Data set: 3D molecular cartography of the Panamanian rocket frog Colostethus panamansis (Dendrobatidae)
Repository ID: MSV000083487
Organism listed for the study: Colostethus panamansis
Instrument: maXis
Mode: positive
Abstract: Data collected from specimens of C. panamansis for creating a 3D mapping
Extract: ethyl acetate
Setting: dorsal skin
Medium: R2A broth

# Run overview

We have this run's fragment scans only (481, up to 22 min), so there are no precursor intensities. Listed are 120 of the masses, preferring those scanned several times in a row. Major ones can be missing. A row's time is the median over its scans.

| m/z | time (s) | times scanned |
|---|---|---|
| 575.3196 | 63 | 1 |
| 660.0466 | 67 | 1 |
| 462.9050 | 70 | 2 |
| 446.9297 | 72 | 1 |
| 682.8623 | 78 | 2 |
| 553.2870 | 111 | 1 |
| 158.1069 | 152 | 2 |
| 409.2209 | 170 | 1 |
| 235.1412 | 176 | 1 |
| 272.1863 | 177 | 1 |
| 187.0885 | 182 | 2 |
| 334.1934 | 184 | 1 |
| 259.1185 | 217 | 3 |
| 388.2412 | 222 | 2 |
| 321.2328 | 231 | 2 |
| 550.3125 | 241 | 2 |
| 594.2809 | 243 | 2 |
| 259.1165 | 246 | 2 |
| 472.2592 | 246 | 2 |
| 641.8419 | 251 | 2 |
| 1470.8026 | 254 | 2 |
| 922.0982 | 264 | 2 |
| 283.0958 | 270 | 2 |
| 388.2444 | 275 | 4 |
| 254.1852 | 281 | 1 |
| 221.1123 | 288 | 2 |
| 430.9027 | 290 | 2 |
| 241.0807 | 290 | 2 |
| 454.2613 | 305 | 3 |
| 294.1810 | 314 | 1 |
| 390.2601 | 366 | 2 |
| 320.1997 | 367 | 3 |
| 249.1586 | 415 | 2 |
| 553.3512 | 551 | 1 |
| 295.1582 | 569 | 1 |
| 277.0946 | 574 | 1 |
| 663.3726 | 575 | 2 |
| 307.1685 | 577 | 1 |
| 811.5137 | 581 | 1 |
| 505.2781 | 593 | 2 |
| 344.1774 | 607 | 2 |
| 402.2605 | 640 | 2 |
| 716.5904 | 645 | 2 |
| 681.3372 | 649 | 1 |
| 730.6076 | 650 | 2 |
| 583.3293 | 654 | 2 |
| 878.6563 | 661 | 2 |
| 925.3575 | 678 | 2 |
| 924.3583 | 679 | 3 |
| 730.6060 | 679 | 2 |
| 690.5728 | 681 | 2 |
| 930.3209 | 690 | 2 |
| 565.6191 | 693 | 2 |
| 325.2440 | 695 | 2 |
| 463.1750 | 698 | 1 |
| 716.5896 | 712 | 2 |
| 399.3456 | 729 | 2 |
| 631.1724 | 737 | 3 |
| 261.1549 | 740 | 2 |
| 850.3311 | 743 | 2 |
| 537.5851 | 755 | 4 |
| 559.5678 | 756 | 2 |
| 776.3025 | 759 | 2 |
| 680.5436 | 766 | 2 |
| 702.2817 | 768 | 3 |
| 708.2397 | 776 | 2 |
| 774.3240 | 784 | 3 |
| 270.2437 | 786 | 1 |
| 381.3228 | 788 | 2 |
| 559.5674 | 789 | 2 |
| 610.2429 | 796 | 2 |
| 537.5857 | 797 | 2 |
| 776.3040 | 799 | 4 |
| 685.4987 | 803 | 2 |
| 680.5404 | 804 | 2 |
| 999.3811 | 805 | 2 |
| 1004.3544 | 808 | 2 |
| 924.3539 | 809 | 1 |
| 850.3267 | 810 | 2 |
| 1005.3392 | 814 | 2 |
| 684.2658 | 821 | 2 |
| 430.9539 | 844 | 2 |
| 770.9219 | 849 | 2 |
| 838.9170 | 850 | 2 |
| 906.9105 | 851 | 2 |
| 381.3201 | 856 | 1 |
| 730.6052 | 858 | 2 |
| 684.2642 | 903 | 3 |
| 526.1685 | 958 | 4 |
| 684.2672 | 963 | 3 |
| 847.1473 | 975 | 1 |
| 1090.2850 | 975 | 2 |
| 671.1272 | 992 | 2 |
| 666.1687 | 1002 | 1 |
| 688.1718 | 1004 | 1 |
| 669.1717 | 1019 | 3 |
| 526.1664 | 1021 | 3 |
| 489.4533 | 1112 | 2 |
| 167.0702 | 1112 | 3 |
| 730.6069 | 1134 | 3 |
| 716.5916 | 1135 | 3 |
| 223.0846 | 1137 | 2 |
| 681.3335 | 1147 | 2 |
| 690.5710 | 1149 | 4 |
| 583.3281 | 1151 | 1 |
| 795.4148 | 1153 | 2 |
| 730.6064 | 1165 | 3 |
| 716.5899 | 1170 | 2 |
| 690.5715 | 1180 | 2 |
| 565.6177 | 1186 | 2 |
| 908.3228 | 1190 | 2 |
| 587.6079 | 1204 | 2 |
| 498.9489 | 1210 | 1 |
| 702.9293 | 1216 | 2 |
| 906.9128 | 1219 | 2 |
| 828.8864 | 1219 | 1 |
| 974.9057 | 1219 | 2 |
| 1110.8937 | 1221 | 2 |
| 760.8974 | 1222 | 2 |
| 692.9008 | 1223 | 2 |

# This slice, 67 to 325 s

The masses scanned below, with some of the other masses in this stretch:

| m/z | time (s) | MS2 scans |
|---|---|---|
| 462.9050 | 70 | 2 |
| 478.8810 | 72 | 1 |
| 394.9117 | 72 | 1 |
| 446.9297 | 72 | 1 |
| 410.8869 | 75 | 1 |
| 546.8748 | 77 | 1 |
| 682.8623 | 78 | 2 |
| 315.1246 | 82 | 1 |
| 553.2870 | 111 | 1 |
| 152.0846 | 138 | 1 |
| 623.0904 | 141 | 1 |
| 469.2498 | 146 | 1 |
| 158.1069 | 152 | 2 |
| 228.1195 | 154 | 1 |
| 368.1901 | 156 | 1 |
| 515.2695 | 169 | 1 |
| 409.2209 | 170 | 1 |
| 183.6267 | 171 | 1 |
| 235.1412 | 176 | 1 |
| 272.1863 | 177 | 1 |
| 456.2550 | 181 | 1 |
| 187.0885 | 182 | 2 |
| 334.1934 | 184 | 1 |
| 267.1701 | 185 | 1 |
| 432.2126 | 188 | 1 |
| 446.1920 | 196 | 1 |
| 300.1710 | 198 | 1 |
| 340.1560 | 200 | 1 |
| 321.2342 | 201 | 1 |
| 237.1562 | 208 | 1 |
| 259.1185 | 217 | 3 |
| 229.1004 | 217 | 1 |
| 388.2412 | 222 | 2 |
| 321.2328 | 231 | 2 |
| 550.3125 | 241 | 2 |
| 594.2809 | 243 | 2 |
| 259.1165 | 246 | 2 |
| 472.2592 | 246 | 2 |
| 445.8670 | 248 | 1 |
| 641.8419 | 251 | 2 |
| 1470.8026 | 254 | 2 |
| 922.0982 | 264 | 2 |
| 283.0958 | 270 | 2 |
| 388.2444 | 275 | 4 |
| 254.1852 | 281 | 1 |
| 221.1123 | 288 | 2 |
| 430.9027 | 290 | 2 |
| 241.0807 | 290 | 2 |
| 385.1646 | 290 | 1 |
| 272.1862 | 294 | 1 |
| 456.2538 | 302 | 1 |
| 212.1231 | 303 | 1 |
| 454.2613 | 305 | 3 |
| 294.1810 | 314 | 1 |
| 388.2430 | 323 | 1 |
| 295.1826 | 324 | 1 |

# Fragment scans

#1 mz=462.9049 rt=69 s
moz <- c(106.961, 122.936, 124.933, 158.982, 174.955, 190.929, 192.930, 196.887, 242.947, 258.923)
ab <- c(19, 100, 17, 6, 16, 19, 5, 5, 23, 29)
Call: Reads as inorganic or metal-containing ion.

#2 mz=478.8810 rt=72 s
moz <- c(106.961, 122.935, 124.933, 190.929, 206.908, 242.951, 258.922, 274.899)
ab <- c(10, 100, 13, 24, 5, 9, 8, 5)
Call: Reads as inorganic or metal-containing ion.

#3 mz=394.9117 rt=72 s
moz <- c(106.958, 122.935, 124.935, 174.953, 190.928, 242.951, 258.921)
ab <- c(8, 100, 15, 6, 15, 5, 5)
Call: Reads as inorganic or metal-containing ion.

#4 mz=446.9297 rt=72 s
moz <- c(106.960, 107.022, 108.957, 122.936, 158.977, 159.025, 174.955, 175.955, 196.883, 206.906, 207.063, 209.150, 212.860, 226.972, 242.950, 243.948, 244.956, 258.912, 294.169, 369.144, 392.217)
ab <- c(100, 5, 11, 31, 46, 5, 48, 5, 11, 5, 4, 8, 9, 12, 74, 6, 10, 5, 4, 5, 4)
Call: Reads as inorganic or metal-containing ion.

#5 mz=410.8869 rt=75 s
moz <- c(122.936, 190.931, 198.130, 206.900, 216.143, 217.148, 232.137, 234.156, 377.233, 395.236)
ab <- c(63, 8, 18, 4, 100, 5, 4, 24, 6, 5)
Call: Reads as inorganic or metal-containing ion. A better scan would help confirm this.

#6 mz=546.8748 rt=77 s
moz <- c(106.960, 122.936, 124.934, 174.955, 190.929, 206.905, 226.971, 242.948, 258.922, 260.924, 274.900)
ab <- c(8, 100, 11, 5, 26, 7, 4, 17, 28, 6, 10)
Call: Reads as inorganic or metal-containing ion.

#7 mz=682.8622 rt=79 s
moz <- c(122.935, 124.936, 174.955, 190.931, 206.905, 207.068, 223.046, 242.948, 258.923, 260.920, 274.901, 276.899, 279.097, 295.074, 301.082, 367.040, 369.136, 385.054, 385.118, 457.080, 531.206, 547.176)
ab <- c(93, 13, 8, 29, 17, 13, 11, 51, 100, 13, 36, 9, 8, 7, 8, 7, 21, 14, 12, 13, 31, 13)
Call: Reads as inorganic or metal-containing ion.

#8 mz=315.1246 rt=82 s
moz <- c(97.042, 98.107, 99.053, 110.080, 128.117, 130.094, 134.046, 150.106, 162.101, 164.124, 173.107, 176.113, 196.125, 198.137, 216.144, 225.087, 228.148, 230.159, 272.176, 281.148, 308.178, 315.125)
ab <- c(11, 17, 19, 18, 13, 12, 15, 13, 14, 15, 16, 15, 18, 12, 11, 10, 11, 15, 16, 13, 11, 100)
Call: Tentative composition C18H19O5+. A better scan would help confirm this. Some main peaks are unassigned, so the spectrum may be mixed.

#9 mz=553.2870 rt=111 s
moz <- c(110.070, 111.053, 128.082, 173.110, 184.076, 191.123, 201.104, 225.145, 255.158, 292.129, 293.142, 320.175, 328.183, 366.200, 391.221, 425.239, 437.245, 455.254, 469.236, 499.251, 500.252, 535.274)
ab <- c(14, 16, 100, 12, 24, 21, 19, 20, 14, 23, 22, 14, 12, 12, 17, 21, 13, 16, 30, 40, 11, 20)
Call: Precursor loses H2O to 535.274, 3 H2O to 499.251.

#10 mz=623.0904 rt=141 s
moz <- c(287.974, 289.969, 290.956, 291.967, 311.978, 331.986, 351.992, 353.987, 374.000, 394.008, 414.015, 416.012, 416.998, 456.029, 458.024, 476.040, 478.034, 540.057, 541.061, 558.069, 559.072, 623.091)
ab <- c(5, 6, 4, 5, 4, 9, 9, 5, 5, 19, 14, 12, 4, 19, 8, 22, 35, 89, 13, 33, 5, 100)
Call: Tentative formulas, best first: C18H29N2O18P2+, score 0.10.

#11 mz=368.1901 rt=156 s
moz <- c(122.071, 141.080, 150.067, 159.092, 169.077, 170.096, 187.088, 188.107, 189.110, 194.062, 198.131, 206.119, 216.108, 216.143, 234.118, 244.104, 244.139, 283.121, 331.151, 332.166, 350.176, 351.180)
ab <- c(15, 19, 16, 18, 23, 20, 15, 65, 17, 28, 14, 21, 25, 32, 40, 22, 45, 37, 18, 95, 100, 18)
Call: Tentative composition C22H26NO4+. A better scan would help confirm this.
Peak formulas, by exact mass: m/z 350.176 C22H24NO3+ (loss of H2O) | m/z 332.166 C22H22NO2+ (loss of 2 H2O) | m/z 206.119 C12H16NO2+ (loss of C10H10O2) | m/z 194.062 C13H8NO+ (loss of C9H18O3) | m/z 188.107 C12H14NO+ (loss of C10H12O3) | m/z 170.096 C12H12N+ (loss of C10H14O4)

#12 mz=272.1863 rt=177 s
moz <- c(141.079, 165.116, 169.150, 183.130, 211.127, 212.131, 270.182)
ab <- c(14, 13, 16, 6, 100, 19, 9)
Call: Tentative composition C14H26NO4+. Some main peaks are unassigned, so the spectrum may be mixed.

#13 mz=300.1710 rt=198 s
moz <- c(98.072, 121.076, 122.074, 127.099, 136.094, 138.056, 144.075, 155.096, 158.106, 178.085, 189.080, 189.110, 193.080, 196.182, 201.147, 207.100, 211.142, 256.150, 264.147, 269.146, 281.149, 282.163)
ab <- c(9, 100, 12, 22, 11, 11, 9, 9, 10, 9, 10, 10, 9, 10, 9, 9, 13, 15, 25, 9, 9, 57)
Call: Tentative composition C17H22N3O2+.
Peak formulas, by exact mass: m/z 282.163 C17H20N3O+ (loss of H2O) | m/z 264.147 C17H18N3+ (loss of 2 H2O) | m/z 211.142 C11H19N2O2+ (loss of C6H3N) | m/z 178.085 C10H12NO2+ (loss of C7H10N2) | m/z 138.056 C7H8NO2+ (loss of C10H14N2) | m/z 121.076 C7H9N2+ (loss of C10H13NO2) | m/z 98.072 C4H8N3+

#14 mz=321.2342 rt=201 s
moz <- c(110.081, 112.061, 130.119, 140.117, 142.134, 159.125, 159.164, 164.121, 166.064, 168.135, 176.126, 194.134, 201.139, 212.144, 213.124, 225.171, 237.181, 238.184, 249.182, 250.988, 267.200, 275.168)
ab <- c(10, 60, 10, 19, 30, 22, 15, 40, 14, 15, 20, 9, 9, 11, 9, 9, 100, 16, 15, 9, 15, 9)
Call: Precursor loses 3 H2O to 267.200.

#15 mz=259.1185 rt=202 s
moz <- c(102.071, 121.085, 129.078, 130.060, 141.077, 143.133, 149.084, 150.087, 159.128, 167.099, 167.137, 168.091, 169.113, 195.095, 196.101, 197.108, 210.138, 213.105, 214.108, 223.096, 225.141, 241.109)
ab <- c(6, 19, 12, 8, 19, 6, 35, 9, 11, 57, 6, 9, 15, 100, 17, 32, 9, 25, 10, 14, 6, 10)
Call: Tentative composition C12H19O6+. A better scan would help confirm this. Some main peaks are unassigned, so the spectrum may be mixed.

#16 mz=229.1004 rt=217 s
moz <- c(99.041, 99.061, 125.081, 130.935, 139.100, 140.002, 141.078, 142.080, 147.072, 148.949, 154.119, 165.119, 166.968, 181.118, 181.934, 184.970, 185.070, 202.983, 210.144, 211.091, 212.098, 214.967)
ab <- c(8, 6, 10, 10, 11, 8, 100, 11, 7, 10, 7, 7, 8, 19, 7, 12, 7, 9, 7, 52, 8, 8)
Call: Tentative formulas, best first: C10H17N2O2S+, score 0.42. Precursor loses H2O to 211.091.

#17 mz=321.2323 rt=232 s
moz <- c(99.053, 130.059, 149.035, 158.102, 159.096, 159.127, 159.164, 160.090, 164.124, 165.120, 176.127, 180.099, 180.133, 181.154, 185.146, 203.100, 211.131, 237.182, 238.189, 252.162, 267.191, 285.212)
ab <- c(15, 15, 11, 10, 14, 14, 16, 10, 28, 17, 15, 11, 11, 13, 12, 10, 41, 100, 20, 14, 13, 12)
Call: Precursor loses 2 H2O to 285.212.

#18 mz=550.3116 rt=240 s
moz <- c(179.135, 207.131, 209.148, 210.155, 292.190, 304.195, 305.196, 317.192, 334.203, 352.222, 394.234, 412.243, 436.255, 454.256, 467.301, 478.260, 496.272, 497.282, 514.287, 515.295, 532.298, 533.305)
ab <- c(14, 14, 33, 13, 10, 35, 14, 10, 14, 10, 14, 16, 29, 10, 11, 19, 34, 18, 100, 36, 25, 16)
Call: Precursor loses H2O to 532.298, 2 H2O to 514.287.

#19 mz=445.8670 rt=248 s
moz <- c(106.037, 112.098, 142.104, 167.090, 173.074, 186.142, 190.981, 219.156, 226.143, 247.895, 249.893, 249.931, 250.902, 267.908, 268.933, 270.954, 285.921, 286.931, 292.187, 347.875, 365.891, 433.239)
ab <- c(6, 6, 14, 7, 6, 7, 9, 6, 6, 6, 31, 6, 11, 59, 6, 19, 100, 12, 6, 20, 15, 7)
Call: Reads as inorganic or metal-containing ion. A better scan would help confirm this.

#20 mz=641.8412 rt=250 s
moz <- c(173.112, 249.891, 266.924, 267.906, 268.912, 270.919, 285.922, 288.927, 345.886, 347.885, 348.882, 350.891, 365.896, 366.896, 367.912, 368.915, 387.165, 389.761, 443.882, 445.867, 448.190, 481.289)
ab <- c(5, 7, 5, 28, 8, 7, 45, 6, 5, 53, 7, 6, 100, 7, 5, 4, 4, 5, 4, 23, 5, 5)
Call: Reads as inorganic or metal-containing ion.

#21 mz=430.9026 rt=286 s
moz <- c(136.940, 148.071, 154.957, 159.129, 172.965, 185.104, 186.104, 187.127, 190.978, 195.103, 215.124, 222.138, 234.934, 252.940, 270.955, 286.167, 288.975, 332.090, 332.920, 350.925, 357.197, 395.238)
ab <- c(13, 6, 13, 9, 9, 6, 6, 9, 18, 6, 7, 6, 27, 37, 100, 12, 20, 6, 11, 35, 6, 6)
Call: Reads as inorganic or metal-containing ion. A better scan would help confirm this.

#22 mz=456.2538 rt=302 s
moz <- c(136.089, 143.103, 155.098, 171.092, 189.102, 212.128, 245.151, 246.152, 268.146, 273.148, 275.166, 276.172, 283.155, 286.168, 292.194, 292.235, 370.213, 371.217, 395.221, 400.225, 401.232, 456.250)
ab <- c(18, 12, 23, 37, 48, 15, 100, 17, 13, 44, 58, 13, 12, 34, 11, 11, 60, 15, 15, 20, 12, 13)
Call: Tentative formulas, best first: C22H38N3O5S+, score 0.10.

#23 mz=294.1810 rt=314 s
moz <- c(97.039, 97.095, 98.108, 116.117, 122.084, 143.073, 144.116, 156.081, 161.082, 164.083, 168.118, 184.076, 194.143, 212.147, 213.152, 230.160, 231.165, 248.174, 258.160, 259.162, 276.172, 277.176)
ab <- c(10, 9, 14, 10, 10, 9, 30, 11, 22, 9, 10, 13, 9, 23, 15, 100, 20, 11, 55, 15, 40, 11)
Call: Tentative composition C15H24N3O3+.
Peak formulas, by exact mass: m/z 276.172 C15H22N3O2+ (loss of H2O) | m/z 258.160 C15H20N3O+ (loss of 2 H2O) | m/z 248.174 C14H22N3O+ (loss of CH2O2) | m/z 184.076 C12H10NO+ | m/z 164.083 C8H10N3O+ (loss of C7H14O2) | m/z 156.081 C11H10N+ | m/z 116.117 C5H14N3+ (loss of C10H10O3) | m/z 97.039 C4H5N2O+ (loss of C11H19NO2)

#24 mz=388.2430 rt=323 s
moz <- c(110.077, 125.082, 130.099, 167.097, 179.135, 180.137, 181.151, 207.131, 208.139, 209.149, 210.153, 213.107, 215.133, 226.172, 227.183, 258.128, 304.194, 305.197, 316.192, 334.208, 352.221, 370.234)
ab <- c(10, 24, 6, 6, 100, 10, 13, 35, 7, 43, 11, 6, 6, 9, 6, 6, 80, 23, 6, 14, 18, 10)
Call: Precursor loses 2 H2O to 352.221, 3 H2O to 334.208.

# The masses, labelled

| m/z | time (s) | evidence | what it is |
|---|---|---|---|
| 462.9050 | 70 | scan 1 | probably an inorganic or metal-containing ion |
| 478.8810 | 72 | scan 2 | probably an inorganic or metal-containing ion |
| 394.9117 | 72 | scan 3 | probably an inorganic or metal-containing ion |
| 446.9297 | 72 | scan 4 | probably an inorganic or metal-containing ion |
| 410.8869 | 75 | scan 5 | probably an inorganic or metal-containing ion |
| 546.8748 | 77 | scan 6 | probably an inorganic or metal-containing ion |
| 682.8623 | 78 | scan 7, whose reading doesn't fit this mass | unlabelled |
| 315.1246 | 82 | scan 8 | tentatively C18H19O5+ (the spectrum may be mixed) |
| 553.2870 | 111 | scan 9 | unlabelled |
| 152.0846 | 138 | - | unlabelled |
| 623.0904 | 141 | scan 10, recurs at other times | unlabelled (perhaps background, or a peak's tail) |
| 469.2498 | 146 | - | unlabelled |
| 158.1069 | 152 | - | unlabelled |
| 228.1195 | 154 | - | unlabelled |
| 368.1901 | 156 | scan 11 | tentatively C22H26NO4+ |
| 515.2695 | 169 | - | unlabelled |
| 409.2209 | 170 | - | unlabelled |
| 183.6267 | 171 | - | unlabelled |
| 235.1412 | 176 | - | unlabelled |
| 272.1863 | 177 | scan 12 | tentatively C14H26NO4+ (the spectrum may be mixed) |
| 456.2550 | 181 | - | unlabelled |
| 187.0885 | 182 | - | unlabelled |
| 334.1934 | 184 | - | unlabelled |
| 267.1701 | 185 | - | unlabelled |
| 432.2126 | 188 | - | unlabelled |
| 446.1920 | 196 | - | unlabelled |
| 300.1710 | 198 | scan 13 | tentatively C17H22N3O2+ |
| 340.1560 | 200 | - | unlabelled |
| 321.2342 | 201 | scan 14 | unlabelled |
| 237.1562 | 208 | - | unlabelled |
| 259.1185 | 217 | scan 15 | tentatively C12H19O6+ (the spectrum may be mixed) |
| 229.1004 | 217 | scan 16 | unlabelled |
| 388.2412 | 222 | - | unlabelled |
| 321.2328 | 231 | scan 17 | unlabelled |
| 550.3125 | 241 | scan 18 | unlabelled |
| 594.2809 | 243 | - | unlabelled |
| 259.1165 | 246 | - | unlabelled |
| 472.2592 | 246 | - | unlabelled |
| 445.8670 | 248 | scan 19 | probably an inorganic or metal-containing ion |
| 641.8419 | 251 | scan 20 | probably an inorganic or metal-containing ion |
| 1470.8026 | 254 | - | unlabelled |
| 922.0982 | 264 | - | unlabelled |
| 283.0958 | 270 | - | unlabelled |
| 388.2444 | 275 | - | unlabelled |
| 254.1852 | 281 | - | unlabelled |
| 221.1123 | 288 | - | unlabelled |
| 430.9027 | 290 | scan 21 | probably an inorganic or metal-containing ion |
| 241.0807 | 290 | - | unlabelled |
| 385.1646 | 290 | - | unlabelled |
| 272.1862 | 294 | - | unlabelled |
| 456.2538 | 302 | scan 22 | unlabelled |
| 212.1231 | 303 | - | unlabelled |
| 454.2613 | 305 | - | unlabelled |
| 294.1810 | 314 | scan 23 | tentatively C15H24N3O3+ |
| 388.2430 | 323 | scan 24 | unlabelled |
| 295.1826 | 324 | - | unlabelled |